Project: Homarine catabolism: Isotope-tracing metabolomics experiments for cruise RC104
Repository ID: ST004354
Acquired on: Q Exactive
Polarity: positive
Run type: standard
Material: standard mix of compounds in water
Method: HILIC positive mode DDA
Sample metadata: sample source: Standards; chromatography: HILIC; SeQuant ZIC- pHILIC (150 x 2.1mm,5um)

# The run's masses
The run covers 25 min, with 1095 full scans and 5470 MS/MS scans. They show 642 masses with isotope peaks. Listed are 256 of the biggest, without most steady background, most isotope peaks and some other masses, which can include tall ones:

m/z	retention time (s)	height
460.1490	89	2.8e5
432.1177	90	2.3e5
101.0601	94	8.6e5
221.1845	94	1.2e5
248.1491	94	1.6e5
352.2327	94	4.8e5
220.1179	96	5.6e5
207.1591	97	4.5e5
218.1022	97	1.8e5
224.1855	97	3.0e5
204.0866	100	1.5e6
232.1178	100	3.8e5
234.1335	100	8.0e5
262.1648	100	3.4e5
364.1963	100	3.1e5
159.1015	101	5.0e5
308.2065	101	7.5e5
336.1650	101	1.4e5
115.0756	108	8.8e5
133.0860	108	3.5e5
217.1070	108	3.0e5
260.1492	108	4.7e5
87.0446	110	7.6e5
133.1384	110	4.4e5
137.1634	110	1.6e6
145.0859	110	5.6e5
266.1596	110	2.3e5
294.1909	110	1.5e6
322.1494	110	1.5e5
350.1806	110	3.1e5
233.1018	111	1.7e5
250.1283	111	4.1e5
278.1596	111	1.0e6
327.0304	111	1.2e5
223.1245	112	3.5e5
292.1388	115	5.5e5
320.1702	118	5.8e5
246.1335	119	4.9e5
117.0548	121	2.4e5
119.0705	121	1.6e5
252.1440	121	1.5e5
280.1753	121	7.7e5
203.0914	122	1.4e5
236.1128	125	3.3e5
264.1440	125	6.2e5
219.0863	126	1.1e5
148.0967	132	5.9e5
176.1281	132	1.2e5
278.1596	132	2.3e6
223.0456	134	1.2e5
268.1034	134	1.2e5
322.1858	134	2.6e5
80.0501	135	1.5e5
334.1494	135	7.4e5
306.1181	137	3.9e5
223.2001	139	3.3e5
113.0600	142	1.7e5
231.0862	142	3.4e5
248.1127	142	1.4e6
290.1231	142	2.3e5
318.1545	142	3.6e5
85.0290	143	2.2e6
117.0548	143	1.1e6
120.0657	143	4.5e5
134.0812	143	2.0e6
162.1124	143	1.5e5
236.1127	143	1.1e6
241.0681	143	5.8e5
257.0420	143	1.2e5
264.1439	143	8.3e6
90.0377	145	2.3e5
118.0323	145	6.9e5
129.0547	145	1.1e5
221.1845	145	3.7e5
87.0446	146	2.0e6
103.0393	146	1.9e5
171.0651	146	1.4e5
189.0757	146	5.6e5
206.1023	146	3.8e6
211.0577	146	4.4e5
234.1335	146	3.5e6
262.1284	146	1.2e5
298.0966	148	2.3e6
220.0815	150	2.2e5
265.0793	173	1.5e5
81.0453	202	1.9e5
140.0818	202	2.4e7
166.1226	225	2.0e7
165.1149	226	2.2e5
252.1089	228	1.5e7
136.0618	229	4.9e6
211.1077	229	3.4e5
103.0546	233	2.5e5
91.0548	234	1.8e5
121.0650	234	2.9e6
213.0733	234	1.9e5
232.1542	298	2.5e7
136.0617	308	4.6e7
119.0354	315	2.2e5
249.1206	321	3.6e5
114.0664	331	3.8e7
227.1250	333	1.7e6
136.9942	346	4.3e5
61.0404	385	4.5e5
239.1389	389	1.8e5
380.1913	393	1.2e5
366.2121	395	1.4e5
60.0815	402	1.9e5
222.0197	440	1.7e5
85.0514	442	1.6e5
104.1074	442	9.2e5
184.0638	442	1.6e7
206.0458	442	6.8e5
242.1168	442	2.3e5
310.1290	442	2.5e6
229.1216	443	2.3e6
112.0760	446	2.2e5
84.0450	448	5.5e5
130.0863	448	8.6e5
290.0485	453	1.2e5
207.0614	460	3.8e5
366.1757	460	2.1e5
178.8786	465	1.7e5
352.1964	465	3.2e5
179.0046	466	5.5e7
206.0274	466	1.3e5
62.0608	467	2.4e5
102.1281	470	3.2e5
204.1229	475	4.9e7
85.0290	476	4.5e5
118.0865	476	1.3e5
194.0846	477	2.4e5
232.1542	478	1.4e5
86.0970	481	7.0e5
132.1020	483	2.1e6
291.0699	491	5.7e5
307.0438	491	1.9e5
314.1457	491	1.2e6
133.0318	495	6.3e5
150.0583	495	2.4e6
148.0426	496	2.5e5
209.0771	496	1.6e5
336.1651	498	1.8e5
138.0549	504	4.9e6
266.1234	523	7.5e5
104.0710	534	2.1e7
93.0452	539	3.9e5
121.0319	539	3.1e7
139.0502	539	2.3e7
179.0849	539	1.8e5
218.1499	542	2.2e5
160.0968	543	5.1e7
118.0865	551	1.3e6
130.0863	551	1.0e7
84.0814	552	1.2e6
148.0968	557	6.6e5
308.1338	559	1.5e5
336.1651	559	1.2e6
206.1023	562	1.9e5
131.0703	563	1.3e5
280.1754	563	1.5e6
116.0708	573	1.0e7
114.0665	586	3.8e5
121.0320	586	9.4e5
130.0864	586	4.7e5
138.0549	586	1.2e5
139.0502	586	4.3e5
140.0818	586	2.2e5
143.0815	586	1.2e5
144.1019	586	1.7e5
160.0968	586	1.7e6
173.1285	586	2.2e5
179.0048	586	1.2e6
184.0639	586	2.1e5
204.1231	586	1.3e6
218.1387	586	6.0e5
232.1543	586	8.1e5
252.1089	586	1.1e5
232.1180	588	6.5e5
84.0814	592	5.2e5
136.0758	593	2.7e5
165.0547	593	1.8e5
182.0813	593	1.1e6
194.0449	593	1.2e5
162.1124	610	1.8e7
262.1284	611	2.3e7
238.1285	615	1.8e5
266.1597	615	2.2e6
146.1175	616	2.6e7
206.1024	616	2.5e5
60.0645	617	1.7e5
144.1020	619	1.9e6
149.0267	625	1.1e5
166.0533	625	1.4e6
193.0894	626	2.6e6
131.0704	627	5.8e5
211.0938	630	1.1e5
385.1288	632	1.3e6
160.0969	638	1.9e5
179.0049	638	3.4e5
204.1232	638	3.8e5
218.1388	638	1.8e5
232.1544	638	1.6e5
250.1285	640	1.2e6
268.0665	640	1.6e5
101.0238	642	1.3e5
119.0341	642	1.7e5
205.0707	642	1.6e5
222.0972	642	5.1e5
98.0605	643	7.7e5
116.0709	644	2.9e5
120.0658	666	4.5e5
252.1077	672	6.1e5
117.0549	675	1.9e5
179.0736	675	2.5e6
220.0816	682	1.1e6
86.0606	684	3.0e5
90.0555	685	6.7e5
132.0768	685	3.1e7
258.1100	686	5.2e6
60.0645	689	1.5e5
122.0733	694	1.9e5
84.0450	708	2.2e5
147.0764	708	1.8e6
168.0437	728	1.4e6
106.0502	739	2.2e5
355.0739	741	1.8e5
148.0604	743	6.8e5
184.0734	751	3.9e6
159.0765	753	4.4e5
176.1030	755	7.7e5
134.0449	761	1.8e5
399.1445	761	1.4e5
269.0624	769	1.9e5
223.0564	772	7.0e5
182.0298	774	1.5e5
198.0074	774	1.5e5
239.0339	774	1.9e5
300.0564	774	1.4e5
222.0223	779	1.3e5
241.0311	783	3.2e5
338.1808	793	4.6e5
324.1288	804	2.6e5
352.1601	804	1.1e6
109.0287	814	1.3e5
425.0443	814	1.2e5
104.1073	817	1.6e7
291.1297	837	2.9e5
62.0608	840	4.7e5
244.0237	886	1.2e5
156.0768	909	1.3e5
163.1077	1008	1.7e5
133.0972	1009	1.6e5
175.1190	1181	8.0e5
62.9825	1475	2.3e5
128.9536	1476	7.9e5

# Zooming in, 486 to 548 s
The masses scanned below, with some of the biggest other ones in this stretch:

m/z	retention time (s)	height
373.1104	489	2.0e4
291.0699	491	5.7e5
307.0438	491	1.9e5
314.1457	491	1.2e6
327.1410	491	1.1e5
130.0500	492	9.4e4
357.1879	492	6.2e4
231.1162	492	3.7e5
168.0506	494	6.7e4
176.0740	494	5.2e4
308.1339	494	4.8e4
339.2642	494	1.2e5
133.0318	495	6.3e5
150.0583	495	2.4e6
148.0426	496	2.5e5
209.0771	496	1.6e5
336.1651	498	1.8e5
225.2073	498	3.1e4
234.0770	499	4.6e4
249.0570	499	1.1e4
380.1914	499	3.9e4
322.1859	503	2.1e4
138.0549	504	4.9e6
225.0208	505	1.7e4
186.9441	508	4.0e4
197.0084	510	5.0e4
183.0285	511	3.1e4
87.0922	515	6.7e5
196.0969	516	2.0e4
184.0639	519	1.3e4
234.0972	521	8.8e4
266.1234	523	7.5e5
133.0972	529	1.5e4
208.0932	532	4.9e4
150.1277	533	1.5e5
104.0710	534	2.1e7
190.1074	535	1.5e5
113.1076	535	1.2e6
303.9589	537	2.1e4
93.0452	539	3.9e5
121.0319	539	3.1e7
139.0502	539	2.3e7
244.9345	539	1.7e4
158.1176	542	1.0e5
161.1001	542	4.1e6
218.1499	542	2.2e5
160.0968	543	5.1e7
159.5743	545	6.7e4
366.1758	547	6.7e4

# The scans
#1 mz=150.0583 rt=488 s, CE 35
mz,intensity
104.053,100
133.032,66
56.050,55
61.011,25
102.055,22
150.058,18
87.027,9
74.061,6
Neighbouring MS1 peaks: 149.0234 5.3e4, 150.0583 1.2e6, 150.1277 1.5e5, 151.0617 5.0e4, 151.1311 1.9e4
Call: [M+H]+ of Methionine (C5H11NO2S); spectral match. CSCCC(N)C(=O)O.
Peak assignments: 150.058 C5H12NO2S+ (precursor); 133.032 C5H9O2S+ (NH3 lost); 104.053 C4H10NS+ (CH2O2 lost); 102.055 C4H8NO2+ (CH4S lost); 87.027 C4H7S+ (CH5NO2 lost); 74.061 C3H8NO+ (C2H4OS lost); 61.011 C2H5S+ (C3H7NO2 lost); 56.050 C3H6N+ (C2H6O2S lost)

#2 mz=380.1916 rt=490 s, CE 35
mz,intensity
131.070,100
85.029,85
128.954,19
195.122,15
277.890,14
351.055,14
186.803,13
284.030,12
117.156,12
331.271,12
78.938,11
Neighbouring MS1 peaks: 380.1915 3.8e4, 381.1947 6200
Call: Candidate ion formulas, none certain: C16H30NO9+, score 0.56. Assuming C16H30NO9+: fragment formulas: 131.070 C6H11O3+, 85.029 C4H5O2+. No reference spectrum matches.

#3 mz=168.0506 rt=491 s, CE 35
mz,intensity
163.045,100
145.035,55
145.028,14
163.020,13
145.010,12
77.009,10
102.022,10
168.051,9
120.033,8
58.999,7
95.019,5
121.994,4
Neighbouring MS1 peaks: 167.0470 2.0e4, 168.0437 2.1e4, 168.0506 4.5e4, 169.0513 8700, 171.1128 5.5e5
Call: Reads as magnesium adduct ion (MgC6H10NO3+). Estimated probability 0.78.

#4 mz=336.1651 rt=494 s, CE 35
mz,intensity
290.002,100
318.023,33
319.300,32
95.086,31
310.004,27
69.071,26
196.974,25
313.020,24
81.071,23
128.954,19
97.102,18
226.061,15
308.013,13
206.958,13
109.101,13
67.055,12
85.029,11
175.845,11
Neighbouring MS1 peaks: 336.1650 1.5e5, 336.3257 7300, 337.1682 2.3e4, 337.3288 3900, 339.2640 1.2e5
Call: Ion formula probably C14H26NO8+. This scan alone may not settle the call. Much of the strong signal is not assigned to this ion.

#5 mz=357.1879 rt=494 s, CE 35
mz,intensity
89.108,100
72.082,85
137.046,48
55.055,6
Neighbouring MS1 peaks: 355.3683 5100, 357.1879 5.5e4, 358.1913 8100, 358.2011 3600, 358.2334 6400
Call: Fragments with one fitting formula: 137.046 C5H5N4O+, 89.108 C4H13N2+. No confident formula. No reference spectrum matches.

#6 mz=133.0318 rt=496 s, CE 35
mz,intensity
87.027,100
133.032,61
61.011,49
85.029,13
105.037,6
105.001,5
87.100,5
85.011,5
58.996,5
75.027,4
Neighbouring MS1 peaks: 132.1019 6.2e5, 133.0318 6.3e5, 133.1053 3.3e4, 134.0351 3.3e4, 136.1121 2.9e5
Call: Elutes with scan 1, and together they fit one molecule, C5H11NO2S, as [M+H]+ there and [M+H-NH3]+ here. So this ion is probably C5H9O2S+.
Peak assignments: 133.032 C5H9O2S+ (precursor); 105.037 C4H9OS+ (CO lost); 105.001 C3H5O2S+ (C2H4 lost); 87.027 C4H7S+ (CH2O2 lost); 85.029 C4H5O2+ (CH4S lost); 85.011 C4H5S+ (CH4O2 lost); 75.027 C3H7S+ (C2H2O2 lost); 61.011 C2H5S+ (C3H4O2 lost); 58.996 C2H3S+ (C3H6O2 lost)

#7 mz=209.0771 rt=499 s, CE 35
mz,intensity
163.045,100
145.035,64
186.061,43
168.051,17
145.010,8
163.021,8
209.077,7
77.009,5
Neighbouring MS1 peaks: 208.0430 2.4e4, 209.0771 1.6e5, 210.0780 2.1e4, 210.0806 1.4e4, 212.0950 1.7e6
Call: Reads as magnesium adduct ion (MgC8H13N2O3+). Estimated probability 0.80.

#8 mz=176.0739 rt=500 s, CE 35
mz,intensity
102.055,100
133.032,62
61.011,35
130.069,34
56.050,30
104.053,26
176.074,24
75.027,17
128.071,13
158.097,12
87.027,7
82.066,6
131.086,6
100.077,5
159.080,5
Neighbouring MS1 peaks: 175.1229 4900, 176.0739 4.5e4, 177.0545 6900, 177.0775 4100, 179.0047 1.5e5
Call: [M+H]+ of C7H13NO2S, probably 2-(ethenylamino)-4-methylsulfanylbutanoic acid, C=CNC(CCSC)C(=O)O. Estimated probability 0.80. Likely class: Carboxylic acids and derivatives.
Peak assignments: 176.074 C7H14NO2S+ (precursor); 133.032 C5H9O2S+ (C2H5N lost); 130.069 C6H12NS+ (CH2O2 lost); 128.071 C6H10NO2+ (CH4S lost); 104.053 C4H10NS+ (C3H4O2 lost); 102.055 C4H8NO2+ (C3H6S lost); 100.077 C5H10NO+ (C2H4OS lost); 87.027 C4H7S+ (C3H7NO2 lost); 82.066 C5H8N+ (C2H6O2S lost); 75.027 C3H7S+ (C4H7NO2 lost); 61.011 C2H5S+ (C5H9NO2 lost); 56.050 C3H6N+ (C4H8O2S lost)
Structure candidates for C7H13NO2S [M+H]+, most likely first: 2-(ethenylamino)-4-methylsulfanylbutanoic acid, C=CNC(CCSC)C(=O)O 80%; none of these 20%

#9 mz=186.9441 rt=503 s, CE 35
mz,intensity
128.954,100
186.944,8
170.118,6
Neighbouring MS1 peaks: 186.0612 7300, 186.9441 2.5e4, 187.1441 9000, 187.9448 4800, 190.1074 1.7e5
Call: Likely inorganic or metal-containing ion. Estimated probability 0.80.

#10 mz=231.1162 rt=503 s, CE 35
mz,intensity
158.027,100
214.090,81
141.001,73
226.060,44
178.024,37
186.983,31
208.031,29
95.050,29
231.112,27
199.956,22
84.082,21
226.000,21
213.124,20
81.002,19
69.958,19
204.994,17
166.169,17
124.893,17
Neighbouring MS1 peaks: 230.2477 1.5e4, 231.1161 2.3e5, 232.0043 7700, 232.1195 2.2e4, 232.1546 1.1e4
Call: Precursor loses NH3 to 214.090. Candidate ion formulas, none certain: C10H19N2O2S+, score 0.67. Assuming C10H19N2O2S+: assigned ions: 214.090 C10H16NO2S+, 158.027 C6H8NO2S+, 95.050 C6H7O+, 84.082 C5H10N+. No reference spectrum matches.

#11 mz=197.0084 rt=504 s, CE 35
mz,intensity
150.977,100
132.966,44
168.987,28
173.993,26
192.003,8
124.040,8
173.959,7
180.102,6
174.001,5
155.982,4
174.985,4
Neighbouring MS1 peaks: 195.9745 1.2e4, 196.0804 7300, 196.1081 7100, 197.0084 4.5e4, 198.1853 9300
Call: Likely inorganic or metal-containing ion. Estimated probability 0.80.

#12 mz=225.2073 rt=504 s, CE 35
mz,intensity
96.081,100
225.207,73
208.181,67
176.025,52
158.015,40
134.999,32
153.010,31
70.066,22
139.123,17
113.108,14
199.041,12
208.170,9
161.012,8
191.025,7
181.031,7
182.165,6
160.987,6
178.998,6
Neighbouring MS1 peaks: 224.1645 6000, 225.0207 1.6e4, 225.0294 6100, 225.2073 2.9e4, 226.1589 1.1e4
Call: C12H25N4+; most likely C12H24N4 as [M+H]+. No structure assigned. This scan alone may not settle the call. Estimated probability 0.84.
Peak assignments: 225.207 C12H25N4+ (precursor); 208.181 C12H22N3+ (NH3 lost); 182.165 C10H20N3+ (C2H5N lost); 139.123 C8H15N2+ (C4H10N2 lost); 113.108 C6H13N2+ (C6H12N2 lost); 96.081 C6H10N+ (C6H15N3 lost); 70.066 C4H8N+ (C8H17N3 lost)
Structure candidates for C12H24N4 [M+H]+, most likely first: CC1CC2NC(C)NC3NC(C)CC(N1)C23 19%; 5,12-dimethyl-1,4,8,11-tetrazacyclotetradeca-4,11-diene, CC1=NCCNCCC(C)=NCCNCC1 12%; CC1CC2NC(C)CC3NC(C)CC(N1)N32 5%; none of these 64%

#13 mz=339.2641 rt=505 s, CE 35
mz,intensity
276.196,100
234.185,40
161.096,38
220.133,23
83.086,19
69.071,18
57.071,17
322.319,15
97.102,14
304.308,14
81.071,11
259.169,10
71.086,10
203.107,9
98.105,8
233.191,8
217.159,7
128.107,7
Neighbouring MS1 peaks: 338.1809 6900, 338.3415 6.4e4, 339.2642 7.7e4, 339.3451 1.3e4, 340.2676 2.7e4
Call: Fragments with one fitting formula: 161.096 C11H13O+, 128.107 C7H14NO+, 97.102 C7H13+, 83.086 C6H11+, 81.071 C6H9+. No confident formula. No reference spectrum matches.

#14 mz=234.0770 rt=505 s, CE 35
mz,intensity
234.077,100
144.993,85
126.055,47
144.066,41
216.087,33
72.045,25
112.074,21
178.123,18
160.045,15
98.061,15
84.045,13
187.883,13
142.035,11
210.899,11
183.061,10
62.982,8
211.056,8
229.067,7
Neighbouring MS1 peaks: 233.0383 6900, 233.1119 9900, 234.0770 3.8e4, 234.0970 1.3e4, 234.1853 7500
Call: The ion is C7H17NNaO4S+. This scan alone may not settle the call. Estimated probability 0.91. The spectrum may be mixed.
Peak assignments: 234.077 C7H17NNaO4S+ (precursor); 144.993 C3H6NaO3S+ (C4H11NO lost); 144.066 C6H10NO3+; 126.055 C6H8NO2+; 112.074 C4H11NNaO+ (C3H6O3S lost); 98.061 C5H8NO+; 84.045 C4H6NO+; 72.045 C3H6NO+

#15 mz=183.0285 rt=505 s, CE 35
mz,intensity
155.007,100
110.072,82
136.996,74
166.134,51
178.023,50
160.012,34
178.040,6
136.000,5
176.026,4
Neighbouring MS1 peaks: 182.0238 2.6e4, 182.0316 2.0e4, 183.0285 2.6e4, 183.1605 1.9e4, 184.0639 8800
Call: No confident formula. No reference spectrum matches.

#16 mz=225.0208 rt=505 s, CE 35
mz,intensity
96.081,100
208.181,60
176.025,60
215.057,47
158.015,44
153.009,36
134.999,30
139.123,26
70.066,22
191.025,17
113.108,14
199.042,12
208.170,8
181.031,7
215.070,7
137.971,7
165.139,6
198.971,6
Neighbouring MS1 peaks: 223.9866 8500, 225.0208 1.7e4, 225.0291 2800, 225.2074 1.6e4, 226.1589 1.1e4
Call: No confident formula. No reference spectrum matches. The spectrum may be mixed.

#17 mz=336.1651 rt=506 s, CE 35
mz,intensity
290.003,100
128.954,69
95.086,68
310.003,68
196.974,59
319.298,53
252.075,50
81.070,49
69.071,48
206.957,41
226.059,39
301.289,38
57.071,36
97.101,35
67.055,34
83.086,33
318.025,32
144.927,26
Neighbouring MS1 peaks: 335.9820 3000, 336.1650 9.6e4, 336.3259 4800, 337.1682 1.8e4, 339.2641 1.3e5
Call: Ion formula probably C14H26NO8+. This scan alone may not settle the call. Much of the strong signal is not assigned to this ion.

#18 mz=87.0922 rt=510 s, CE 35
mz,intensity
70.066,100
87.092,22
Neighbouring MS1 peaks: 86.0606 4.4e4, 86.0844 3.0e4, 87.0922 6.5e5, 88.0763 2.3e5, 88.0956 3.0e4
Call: C4H11N2+; most likely C4H10N2 as [M+H]+. No structure assigned. Estimated probability 0.87.
Peak assignments: 87.092 C4H11N2+ (precursor); 70.066 C4H8N+ (NH3 lost)

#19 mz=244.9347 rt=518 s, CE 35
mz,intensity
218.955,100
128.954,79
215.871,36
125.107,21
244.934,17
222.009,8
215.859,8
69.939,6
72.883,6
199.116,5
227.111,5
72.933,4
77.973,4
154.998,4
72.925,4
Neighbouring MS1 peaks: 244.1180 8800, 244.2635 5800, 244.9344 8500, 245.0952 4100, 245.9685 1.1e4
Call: Likely inorganic or metal-containing ion. Estimated probability 0.80.

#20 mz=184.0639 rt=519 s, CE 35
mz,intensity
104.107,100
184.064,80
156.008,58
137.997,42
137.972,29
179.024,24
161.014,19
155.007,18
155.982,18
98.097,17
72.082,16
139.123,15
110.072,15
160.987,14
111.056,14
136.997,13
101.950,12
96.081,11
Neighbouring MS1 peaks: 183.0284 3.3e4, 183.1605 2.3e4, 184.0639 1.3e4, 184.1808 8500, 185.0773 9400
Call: Ion formula probably C5H14NO4S+. The call may need more than this one scan. The spectrum may be mixed.

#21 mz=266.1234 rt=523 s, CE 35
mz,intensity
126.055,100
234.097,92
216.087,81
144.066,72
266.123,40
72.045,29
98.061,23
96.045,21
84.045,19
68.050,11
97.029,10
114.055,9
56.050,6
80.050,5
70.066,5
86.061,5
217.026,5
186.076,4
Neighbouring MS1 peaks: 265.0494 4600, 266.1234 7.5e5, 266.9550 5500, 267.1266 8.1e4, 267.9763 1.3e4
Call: C10H20NO7+; most likely C10H19NO7 as [M+H]+. No structure assigned. Estimated probability 0.99.
Peak assignments: 266.123 C10H20NO7+ (precursor); 234.097 C9H16NO6+ (CH4O lost); 216.087 C9H14NO5+; 186.076 C8H12NO4+; 144.066 C6H10NO3+ (C4H10O4 lost); 126.055 C6H8NO2+; 114.055 C5H8NO2+ (C5H12O5 lost); 98.061 C5H8NO+ (C5H12O6 lost); 97.029 C5H5O2+; 96.045 C5H6NO+; 86.061 C4H8NO+ (C6H12O6 lost); 84.045 C4H6NO+ (C6H14O6 lost); 80.050 C5H6N+; 72.045 C3H6NO+ (C7H14O6 lost); 70.066 C4H8N+ (C6H12O7 lost); 68.050 C4H6N+ (C6H14O7 lost); 56.050 C3H6N+
Structure candidates for C10H19NO7 [M+H]+, most likely first: COC1OC(CO)C(O)C(OC(C)C(=O)O)C1N (in silico) 17%; none of these 83%

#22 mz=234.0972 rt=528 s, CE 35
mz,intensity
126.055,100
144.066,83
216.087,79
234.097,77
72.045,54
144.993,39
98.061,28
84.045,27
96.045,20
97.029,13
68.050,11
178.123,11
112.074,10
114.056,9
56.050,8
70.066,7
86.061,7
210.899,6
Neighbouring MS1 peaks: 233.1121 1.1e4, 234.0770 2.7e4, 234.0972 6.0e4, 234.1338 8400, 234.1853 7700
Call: Elutes with scan 21, whose fragments include this mass, so it may be a piece broken off in the ion source. From this scan alone: C9H16NO6+; most likely C9H15NO6 as [M+H]+. No structure assigned. Estimated probability 0.77.
Peak assignments: 234.097 C9H16NO6+ (precursor); 216.087 C9H14NO5+ (H2O lost); 144.066 C6H10NO3+ (C3H6O3 lost); 126.055 C6H8NO2+ (C3H8O4 lost); 114.056 C5H8NO2+ (C4H8O4 lost); 98.061 C5H8NO+ (C4H8O5 lost); 97.029 C5H5O2+ (C4H11NO4 lost); 96.045 C5H6NO+ (C4H10O5 lost); 86.061 C4H8NO+ (C5H8O5 lost); 84.045 C4H6NO+ (C5H10O5 lost); 72.045 C3H6NO+ (C6H10O5 lost); 70.066 C4H8N+ (C5H8O6 lost); 68.050 C4H6N+ (C5H10O6 lost); 56.050 C3H6N+ (C6H10O6 lost)
Structure candidates, most likely first: Muramic acid, CC(OC1C(N)C(O)OC(CO)C1O)C(=O)O as [M+H-H2O]+ 14%; CC(OC(C(N)C=O)C(O)C(O)CO)C(=O)O as [M+H-H2O]+ 9%; CC(OC1C(N)C2OCC(O2)C1O)C(=O)O as [M+H]+ 6%; none of these 71%

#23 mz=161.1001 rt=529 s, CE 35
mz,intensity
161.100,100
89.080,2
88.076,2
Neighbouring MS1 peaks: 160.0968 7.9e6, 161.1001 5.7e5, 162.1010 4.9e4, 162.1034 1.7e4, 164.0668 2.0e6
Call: The ion is C7H14NO3+. The selected precursor is its M+1 isotope peak.

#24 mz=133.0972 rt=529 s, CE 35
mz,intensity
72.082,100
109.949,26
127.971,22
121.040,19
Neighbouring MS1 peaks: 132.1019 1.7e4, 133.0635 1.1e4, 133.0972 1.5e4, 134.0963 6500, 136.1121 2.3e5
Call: C5H13N2O2+; most likely C5H12N2O2 as [M+H]+. No structure assigned. Estimated probability 0.88.
Peak assignments: 72.082 C4H10N+ (CH3NO2 lost)

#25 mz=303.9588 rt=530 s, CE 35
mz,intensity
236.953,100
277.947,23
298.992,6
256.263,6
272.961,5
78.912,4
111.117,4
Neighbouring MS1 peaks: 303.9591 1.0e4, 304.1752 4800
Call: Likely inorganic or metal-containing ion. Estimated probability 0.80.

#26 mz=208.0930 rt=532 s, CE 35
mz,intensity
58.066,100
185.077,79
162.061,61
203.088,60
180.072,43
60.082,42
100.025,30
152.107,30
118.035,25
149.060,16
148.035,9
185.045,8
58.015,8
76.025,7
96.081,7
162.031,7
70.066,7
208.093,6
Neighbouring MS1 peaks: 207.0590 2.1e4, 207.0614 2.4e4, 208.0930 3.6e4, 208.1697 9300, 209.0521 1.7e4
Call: Fragments with one fitting formula: 152.107 C9H14NO+, 96.081 C6H10N+. No confident formula. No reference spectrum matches.

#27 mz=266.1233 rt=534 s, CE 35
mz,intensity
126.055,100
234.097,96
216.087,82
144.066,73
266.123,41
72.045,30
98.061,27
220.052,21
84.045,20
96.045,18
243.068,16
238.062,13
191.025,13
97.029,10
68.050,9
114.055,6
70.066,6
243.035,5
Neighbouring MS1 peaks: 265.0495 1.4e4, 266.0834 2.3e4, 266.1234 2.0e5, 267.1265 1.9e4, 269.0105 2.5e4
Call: C10H20NO7+; most likely C10H19NO7 as [M+H]+. No structure assigned. Estimated probability 0.98.
Peak assignments: 266.123 C10H20NO7+ (precursor); 234.097 C9H16NO6+ (CH4O lost); 216.087 C9H14NO5+; 144.066 C6H10NO3+ (C4H10O4 lost); 126.055 C6H8NO2+; 114.055 C5H8NO2+ (C5H12O5 lost); 98.061 C5H8NO+ (C5H12O6 lost); 97.029 C5H5O2+; 96.045 C5H6NO+; 84.045 C4H6NO+ (C6H14O6 lost); 72.045 C3H6NO+ (C7H14O6 lost); 70.066 C4H8N+ (C6H12O7 lost); 68.050 C4H6N+ (C6H14O7 lost)
Structure candidates for C10H19NO7 [M+H]+, most likely first: COC1OC(CO)C(O)C(OC(C)C(=O)O)C1N (in silico) 17%; none of these 83%

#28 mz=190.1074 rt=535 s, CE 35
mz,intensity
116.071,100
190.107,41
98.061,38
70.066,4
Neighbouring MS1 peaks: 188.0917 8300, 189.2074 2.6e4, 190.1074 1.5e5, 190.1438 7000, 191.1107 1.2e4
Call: The ion is C8H16NO4+. Estimated probability 1.00.
Peak assignments: 190.107 C8H16NO4+ (precursor); 116.071 C5H10NO2+ (C3H6O2 lost); 98.061 C5H8NO+ (C3H8O3 lost); 70.066 C4H8N+ (C4H8O4 lost)

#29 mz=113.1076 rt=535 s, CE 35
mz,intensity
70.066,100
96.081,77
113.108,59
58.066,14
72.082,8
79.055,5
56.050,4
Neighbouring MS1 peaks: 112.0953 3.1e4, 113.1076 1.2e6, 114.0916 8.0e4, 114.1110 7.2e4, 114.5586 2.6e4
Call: C6H13N2+; most likely C6H12N2 as [M+H]+. No structure assigned. Estimated probability 0.96.
Peak assignments: 113.108 C6H13N2+ (precursor); 96.081 C6H10N+ (NH3 lost); 72.082 C4H10N+ (C2H3N lost); 70.066 C4H8N+ (C2H5N lost); 58.066 C3H8N+ (C3H5N lost); 56.050 C3H6N+ (C3H7N lost)

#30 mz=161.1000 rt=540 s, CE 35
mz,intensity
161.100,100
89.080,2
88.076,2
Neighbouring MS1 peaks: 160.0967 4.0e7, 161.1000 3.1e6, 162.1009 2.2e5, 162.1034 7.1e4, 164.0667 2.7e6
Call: The ion is C7H14NO3+. The selected precursor is its M+1 isotope peak.

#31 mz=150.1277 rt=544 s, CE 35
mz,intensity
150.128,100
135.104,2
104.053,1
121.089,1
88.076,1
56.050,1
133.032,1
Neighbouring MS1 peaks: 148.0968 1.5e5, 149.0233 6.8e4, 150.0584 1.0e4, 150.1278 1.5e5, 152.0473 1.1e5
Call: The ion is C10H16N+. Estimated probability 0.98.
Peak assignments: 150.128 C10H16N+ (precursor); 135.104 C9H13N+•; 121.089 C8H11N+•; 56.050 C3H6N+ (C7H10 lost)

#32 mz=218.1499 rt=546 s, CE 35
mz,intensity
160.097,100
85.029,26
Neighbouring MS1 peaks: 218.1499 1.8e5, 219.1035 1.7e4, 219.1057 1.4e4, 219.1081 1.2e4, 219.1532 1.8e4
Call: Candidate ion formulas, none certain: C9H20N3O3+, score 0.81. Assuming C9H20N3O3+: fragment formulas: 160.097 C7H14NO3+, 85.029 C4H5O2+. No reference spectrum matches.

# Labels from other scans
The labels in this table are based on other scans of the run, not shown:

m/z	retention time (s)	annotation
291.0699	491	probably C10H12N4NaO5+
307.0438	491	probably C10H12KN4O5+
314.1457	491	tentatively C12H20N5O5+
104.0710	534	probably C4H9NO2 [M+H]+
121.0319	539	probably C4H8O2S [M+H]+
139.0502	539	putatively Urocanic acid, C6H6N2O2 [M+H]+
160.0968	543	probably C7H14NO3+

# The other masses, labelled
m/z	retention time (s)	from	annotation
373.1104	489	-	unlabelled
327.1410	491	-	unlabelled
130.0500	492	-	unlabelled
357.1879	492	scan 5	unlabelled
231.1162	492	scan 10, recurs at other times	unlabelled (perhaps background, or a peak's tail)
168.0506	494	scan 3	probably a magnesium adduct ion
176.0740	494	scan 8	likely 2-(ethenylamino)-4-methylsulfanylbutanoic acid, C7H13NO2S [M+H]+
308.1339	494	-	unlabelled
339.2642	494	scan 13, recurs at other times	unlabelled (perhaps background, or a peak's tail)
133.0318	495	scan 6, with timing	probably [M+H-NH3]+ of the molecule that gives 150.0583 (putatively Methionine)
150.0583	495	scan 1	putatively Methionine, C5H11NO2S [M+H]+
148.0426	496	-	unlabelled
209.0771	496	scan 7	probably a magnesium adduct ion
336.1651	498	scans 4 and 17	tentatively C14H26NO8+ (the spectrum may be mixed)
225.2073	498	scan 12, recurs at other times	probably C12H24N4 [M+H]+ (perhaps background, or a peak's tail)
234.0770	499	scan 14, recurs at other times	probably C7H17NNaO4S+ (the spectrum may be mixed) (perhaps background, or a peak's tail)
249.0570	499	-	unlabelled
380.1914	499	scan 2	unlabelled
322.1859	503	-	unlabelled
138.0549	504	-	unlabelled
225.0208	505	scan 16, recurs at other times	unlabelled (perhaps background, or a peak's tail)
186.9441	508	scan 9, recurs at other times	probably an inorganic or metal-containing ion (perhaps background, or a peak's tail)
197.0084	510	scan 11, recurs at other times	probably an inorganic or metal-containing ion (perhaps background, or a peak's tail)
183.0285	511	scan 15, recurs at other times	unlabelled (perhaps background, or a peak's tail)
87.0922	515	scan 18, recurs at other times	probably C4H10N2 [M+H]+ (perhaps background, or a peak's tail)
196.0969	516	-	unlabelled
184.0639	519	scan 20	tentatively C5H14NO4S+ (the spectrum may be mixed)
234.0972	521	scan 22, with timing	C9H16NO6+, probably an in-source fragment of the molecule that gives 266.1234 (C10H19NO7)
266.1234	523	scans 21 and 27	probably C10H19NO7 [M+H]+
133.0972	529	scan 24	probably C5H12N2O2 [M+H]+
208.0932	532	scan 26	unlabelled
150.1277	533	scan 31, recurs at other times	C10H16N+ (perhaps background, or a peak's tail)
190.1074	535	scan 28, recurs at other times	C8H16NO4+ (perhaps background, or a peak's tail)
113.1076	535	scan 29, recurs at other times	probably C6H12N2 [M+H]+ (perhaps background, or a peak's tail)
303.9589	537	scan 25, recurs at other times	probably an inorganic or metal-containing ion (perhaps background, or a peak's tail)
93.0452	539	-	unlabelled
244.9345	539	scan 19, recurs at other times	probably an inorganic or metal-containing ion (perhaps background, or a peak's tail)
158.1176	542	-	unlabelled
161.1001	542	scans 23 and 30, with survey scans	probably an isotope peak of 160.0968
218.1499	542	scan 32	unlabelled
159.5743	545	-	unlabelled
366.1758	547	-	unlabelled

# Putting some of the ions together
- At 495 s, 2 masses probably come from one molecule, putatively Methionine (C5H11NO2S): 150.0583 [M+H]+ and 133.0318 [M+H-NH3]+.
- At 523 s, 2 masses probably come from one molecule, C10H19NO7: 266.1234 [M+H]+ and 234.0972 fragment.